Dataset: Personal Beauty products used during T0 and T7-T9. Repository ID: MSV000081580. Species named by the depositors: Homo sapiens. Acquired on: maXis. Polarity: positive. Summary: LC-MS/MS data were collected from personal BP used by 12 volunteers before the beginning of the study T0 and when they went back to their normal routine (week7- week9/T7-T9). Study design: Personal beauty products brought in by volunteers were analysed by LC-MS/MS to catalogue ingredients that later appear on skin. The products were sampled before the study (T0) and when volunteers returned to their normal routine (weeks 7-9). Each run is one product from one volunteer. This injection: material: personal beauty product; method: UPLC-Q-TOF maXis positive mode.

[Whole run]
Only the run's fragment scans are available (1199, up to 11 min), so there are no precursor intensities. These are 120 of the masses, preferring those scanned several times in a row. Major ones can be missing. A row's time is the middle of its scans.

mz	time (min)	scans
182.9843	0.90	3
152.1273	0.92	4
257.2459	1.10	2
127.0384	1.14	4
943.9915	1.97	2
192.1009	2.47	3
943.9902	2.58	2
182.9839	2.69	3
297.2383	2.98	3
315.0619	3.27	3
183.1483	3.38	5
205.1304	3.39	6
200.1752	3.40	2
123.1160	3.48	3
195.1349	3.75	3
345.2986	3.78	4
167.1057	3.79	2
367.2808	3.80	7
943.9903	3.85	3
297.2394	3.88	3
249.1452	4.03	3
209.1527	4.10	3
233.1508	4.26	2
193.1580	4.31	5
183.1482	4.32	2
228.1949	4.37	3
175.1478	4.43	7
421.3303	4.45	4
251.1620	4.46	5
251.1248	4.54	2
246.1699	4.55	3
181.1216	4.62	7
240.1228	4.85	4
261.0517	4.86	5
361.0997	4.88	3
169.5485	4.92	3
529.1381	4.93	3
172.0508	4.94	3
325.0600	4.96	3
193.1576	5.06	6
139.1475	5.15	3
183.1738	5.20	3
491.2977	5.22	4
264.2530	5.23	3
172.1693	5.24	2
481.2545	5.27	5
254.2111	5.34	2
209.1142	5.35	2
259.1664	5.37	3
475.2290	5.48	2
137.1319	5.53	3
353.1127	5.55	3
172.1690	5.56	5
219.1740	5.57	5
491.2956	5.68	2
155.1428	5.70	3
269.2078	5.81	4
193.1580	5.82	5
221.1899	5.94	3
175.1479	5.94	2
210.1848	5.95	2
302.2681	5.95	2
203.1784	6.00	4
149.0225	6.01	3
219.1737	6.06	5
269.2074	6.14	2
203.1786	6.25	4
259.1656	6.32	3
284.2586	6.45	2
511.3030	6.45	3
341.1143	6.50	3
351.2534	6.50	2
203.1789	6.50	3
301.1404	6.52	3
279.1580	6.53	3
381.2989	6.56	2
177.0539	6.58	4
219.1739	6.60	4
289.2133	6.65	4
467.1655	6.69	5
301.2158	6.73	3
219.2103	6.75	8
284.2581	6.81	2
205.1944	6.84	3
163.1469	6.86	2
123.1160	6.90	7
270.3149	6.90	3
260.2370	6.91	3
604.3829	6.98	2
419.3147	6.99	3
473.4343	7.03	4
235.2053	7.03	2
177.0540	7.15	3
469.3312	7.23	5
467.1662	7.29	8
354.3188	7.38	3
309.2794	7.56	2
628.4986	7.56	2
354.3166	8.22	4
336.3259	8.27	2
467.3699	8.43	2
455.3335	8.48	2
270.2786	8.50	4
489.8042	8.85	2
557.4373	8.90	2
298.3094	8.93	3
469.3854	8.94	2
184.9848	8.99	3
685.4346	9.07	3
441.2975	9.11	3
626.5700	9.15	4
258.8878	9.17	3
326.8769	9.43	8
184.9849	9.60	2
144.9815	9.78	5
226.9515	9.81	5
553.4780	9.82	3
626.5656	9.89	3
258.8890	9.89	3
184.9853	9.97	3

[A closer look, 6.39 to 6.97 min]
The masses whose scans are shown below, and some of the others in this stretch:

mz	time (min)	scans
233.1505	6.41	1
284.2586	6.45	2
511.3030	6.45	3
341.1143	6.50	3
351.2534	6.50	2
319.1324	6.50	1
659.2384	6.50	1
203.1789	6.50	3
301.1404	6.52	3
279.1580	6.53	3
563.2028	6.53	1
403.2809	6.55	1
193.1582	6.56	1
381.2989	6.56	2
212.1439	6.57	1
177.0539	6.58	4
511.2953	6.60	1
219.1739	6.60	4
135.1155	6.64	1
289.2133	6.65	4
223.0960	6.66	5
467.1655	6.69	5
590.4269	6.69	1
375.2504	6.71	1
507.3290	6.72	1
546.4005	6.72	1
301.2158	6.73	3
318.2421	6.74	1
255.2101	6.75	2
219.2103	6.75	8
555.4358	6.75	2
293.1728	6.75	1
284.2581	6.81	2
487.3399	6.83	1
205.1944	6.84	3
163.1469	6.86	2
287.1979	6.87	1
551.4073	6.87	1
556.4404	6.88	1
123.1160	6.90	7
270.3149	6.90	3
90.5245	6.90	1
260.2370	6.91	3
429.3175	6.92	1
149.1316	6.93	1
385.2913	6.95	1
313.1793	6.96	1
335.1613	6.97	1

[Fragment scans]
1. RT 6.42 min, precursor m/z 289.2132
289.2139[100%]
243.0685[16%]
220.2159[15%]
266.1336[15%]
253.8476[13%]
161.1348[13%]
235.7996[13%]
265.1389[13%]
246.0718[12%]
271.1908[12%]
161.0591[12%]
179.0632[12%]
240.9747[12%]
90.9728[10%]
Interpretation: Ion formula probably C17H30NaO2+. This ion alone may not settle the call. Some main peaks are unassigned, so the spectrum may be mixed.

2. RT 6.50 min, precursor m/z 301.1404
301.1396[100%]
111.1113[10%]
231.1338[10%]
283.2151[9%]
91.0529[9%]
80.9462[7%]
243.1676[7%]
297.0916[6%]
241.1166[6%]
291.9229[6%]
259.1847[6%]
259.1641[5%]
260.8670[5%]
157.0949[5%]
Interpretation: The ion is C16H22NaO4+. This ion alone may not settle the call.

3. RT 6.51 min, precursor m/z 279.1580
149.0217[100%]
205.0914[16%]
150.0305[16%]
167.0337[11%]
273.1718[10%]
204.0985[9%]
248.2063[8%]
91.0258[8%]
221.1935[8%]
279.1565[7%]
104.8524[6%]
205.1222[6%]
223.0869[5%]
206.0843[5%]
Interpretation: C16H23O4+; most likely C16H22O4 as [M+H]+. No structure assigned. Some main peaks are unassigned, so the spectrum may be mixed.

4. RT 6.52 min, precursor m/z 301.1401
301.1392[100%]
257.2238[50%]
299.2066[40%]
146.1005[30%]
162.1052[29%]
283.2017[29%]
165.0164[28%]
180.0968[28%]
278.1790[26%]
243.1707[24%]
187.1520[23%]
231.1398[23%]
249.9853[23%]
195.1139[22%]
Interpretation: Appears at about the same time as scan 3, and the two masses fit one molecule, C16H22O4, as [M+H]+ there and [M+Na]+ here. So this ion is probably C16H22NaO4+.

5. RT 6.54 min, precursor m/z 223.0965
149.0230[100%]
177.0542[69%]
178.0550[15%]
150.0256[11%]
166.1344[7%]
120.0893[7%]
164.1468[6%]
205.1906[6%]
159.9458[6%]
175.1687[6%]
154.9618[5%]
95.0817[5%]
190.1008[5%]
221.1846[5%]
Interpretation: Losses from the precursor: C2H6O to 177.0542. Ion formula probably C12H15O4+. May be an in-source fragment.

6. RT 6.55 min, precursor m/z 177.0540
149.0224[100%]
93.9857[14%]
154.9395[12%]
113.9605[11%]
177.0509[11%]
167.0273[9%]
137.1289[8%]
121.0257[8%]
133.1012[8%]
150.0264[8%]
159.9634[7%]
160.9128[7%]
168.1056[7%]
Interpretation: Losses from the precursor: C2H4 to 149.0224. The ion is C10H9O3+. This scan alone may not settle the call.
Structure candidates for C10H10O4 [M+H-H2O]+, most likely first: Monoethyl phthalate, CCOC(=O)c1ccccc1C(=O)O: 0.32; something else: 0.68

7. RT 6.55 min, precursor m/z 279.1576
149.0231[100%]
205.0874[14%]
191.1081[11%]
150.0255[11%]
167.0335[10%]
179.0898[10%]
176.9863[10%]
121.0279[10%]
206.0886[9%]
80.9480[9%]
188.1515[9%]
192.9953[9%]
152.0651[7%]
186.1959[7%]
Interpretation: C16H23O4+; most likely C16H22O4 as [M+H]+. No structure assigned. Class: Benzene and substituted derivatives.
Structure candidates for C16H22O4 [M+H]+, most likely first: Dibutyl phthalate, CCCCOC(=O)c1ccccc1C(=O)OCCCC: 0.16; Diisobutyl phthalate, CC(C)COC(=O)c1ccccc1C(=O)OCC(C)C: 0.06; something else: 0.78

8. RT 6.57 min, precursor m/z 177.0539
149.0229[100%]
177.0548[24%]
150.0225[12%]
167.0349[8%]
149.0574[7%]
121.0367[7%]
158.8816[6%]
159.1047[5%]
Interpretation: The ion is C10H9O3+.
Structure candidates for C10H10O4 [M+H-H2O]+, most likely first: Monoethyl phthalate, CCOC(=O)c1ccccc1C(=O)O: 0.18; something else: 0.82

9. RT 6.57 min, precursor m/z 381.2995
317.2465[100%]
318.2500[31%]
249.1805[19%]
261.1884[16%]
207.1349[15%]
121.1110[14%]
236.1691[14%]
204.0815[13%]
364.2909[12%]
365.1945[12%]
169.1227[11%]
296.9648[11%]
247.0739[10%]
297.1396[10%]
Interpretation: Ion formula probably C23H41O4+. Some main peaks are unassigned, so the spectrum may be mixed.

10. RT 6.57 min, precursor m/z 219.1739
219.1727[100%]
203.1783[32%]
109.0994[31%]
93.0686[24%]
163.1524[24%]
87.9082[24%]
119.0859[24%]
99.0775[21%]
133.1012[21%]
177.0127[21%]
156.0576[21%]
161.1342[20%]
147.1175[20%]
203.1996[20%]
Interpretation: The ion is C15H23O+. Some main peaks are unassigned, so the spectrum may be mixed.

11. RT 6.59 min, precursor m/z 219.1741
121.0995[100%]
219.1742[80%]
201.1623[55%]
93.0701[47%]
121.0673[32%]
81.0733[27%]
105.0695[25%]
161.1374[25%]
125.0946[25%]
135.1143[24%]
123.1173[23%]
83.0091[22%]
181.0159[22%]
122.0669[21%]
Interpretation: Losses from the precursor: H2O to 201.1623. The ion is C15H23O+. Some main peaks are unassigned, so the spectrum may be mixed.

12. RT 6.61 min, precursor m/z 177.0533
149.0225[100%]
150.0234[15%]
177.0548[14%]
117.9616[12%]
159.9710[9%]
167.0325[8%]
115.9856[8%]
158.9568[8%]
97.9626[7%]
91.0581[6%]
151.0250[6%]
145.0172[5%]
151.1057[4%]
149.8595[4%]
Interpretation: Losses from the precursor: C2H4 to 149.0225. Formula candidates: C10H9O3+, score 0.10. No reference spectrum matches.

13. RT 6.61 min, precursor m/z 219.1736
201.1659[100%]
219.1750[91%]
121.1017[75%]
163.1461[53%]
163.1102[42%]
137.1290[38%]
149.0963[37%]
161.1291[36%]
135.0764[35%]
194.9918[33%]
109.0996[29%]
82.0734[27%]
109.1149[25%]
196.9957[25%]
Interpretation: Losses from the precursor: C4H8 to 163.1102. The ion is C15H23O+.

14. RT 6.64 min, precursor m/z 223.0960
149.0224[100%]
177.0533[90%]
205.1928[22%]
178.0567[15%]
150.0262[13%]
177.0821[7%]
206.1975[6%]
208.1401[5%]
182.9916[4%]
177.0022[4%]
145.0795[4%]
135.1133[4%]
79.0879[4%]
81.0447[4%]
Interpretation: Losses from the precursor: C2H6O to 177.0533. Formula candidates: C12H15O4+, score 0.31. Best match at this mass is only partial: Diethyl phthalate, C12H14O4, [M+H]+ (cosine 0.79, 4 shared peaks).

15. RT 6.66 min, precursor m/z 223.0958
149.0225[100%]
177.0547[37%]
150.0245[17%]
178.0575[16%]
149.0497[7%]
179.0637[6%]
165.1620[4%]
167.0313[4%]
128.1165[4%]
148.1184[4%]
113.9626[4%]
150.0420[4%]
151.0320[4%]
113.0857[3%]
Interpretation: Losses from the precursor: C2H6O to 177.0547. Formula candidates: C12H15O4+, score 0.20. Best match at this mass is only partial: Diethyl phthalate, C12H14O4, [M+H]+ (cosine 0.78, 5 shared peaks).

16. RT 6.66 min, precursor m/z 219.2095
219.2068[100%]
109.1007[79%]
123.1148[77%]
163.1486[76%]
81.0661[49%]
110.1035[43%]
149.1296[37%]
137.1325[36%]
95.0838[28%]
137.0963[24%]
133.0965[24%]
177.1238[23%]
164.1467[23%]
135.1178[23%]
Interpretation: Fragments with one fitting formula: 163.1486 C12H19+, 137.1325 C10H17+. Formula: undetermined. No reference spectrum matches.

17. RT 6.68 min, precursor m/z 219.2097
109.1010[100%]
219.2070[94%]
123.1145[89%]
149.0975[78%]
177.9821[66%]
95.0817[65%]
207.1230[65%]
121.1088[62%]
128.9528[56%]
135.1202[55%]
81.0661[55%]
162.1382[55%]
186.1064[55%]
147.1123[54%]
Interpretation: Fragments with one fitting formula: 109.1010 C8H13+. Formula: undetermined. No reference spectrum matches.

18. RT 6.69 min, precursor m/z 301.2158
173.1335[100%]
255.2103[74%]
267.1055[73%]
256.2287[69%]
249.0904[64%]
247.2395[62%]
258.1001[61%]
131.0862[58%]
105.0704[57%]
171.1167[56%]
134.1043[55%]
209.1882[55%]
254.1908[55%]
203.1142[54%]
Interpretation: Losses from the precursor: CH2O2 to 255.2103. Fragments with one fitting formula: 171.1167 C13H15+, 131.0862 C10H11+, 105.0704 C8H9+. Formula: undetermined. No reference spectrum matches.

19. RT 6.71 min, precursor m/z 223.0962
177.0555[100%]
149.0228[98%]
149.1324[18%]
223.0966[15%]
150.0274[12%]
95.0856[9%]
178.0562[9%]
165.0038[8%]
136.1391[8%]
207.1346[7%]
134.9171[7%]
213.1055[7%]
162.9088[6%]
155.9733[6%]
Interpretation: Fragments with one fitting formula: 95.0856 C7H11+. Formula candidates: C12H15O4+, score 0.60. The first would be C12H14O4 as [M+H]+. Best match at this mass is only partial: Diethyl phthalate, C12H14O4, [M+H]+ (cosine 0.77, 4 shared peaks).

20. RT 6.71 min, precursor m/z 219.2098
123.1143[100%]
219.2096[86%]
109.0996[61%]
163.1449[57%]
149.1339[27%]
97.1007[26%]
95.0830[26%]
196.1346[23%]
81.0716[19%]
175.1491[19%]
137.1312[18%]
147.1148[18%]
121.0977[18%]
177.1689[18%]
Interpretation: Ion formula probably C16H27+. Some main peaks are unassigned, so the spectrum may be mixed.

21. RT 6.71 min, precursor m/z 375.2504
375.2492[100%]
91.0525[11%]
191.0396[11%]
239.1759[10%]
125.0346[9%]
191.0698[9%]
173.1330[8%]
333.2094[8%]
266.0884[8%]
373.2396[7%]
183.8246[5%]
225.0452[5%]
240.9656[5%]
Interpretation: Ion formula probably C21H36NaO4+. This ion alone may not settle the call.

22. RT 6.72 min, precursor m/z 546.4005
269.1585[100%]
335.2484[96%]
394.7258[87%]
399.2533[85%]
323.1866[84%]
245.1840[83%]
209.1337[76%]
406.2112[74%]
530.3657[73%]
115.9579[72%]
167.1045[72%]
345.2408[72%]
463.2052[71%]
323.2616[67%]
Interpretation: Ion formula probably C29H56NO8+. This spectrum alone may not be enough to confirm it. Some main peaks are unassigned, so the spectrum may be mixed.

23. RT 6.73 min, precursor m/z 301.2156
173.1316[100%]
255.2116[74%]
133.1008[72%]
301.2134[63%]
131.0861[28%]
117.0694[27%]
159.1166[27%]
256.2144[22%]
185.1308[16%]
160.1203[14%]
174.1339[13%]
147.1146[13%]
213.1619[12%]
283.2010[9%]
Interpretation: The ion is C20H29O2+. Class: Prenol lipids.

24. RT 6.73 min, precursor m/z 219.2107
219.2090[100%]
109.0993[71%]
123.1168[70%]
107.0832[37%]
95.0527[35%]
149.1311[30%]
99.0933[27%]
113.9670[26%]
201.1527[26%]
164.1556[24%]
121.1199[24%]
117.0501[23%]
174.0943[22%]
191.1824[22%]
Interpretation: Ion formula probably C16H27+. Some main peaks are unassigned, so the spectrum may be mixed.

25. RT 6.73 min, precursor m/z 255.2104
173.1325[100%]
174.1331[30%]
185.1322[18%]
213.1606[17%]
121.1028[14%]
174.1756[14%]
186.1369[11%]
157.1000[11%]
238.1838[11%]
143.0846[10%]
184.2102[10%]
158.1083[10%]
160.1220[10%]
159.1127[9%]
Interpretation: The ion is C19H27+. May be an in-source fragment.

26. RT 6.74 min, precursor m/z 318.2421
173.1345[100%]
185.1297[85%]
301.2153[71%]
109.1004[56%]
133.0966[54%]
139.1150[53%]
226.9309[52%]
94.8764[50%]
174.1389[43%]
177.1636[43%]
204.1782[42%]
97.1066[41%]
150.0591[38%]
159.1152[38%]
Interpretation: Losses from the precursor: NH3 to 301.2153. The ion is C20H32NO2+. Some main peaks are unassigned, so the spectrum may be mixed.

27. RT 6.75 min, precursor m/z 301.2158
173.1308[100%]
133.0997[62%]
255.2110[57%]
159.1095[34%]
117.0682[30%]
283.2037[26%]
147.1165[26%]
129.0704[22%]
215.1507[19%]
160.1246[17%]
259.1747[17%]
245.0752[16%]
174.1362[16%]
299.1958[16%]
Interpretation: Losses from the precursor: H2O to 283.2037, CH2O2 to 255.2110. The ion is C20H29O2+.

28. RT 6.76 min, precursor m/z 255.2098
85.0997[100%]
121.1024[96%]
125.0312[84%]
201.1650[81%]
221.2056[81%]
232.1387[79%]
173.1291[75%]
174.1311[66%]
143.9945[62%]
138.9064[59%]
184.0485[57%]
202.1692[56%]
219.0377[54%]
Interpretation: The ion is C19H27+. May be an in-source fragment. Some main peaks are unassigned, so the spectrum may be mixed.

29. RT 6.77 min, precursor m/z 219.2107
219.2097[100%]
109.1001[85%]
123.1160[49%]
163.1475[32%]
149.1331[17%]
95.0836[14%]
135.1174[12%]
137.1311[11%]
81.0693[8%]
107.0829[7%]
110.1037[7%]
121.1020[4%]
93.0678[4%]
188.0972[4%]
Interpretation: The ion is C16H27+.

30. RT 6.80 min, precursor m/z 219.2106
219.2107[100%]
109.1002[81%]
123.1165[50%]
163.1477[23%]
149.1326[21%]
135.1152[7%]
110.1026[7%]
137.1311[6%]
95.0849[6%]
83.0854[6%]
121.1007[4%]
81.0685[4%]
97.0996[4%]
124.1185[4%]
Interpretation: The ion is C16H27+.

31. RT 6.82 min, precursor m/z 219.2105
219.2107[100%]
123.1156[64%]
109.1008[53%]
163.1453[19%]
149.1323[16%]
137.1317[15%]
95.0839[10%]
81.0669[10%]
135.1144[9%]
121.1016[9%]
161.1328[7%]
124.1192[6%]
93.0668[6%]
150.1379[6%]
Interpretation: The ion is C16H27+. This scan alone may not settle the call.
Structure candidates, most likely first: Ambroxide, CC1(C)CCCC2(C)C1CCC1(C)OCCC12 as [M+H-H2O]+: 0.08; C=CC1(C)CCC(=C(C)C)CC1(C)C(=C)C as [M+H]+: 0.03; C=CC1=C(C)CCC2C(C)(C)CCCC12C as [M+H]+: 0.03; something else: 0.86

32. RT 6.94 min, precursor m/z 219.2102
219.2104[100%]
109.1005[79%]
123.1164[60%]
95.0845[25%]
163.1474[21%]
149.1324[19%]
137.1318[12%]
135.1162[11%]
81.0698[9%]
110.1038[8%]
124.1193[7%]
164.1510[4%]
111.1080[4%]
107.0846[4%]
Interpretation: The ion is C16H27+.

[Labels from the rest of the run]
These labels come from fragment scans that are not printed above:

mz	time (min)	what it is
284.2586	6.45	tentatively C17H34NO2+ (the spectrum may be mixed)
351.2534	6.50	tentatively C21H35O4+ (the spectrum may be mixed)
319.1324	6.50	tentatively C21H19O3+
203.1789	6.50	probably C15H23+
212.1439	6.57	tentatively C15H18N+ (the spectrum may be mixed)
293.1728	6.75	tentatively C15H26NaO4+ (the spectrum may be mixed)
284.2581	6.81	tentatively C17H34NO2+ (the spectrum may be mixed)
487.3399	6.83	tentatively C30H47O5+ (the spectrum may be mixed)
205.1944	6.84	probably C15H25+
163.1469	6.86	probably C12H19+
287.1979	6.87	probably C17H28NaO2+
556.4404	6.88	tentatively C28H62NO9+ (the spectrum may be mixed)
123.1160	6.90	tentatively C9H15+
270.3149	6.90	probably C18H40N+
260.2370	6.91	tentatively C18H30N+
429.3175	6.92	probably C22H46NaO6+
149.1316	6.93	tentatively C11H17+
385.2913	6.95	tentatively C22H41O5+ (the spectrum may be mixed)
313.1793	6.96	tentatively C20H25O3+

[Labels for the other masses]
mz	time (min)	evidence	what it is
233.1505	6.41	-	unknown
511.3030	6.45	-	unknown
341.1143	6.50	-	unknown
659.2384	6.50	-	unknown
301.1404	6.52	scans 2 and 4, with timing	probably [M+Na]+ of the molecule that gives 279.1580 (C16H22O4)
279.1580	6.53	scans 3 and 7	probably C16H22O4 [M+H]+ (the spectrum may be mixed)
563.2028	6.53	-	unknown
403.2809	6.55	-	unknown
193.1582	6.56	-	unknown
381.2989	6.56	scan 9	tentatively C23H41O4+ (the spectrum may be mixed)
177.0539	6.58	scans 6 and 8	probably C10H9O3+
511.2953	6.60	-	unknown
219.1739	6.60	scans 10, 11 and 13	probably C15H23O+ (the spectrum may be mixed)
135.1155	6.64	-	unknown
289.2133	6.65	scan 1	tentatively C17H30NaO2+ (the spectrum may be mixed)
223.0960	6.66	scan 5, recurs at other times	tentatively C12H15O4+ (perhaps background, or a peak's tail)
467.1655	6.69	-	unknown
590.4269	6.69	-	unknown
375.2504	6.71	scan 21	tentatively C21H36NaO4+
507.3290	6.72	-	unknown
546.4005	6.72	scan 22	tentatively C29H56NO8+ (the spectrum may be mixed)
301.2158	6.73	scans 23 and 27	C20H29O2+
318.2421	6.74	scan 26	probably C20H32NO2+ (the spectrum may be mixed)
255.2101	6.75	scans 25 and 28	probably C19H27+
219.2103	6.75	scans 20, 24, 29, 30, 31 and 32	tentatively C16H27+ (the spectrum may be mixed)
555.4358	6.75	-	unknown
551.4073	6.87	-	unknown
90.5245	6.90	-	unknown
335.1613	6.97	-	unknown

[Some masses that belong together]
- At 6.53 min, 2 masses probably come from one molecule, C16H22O4: 279.1580 [M+H]+ and 301.1404 [M+Na]+.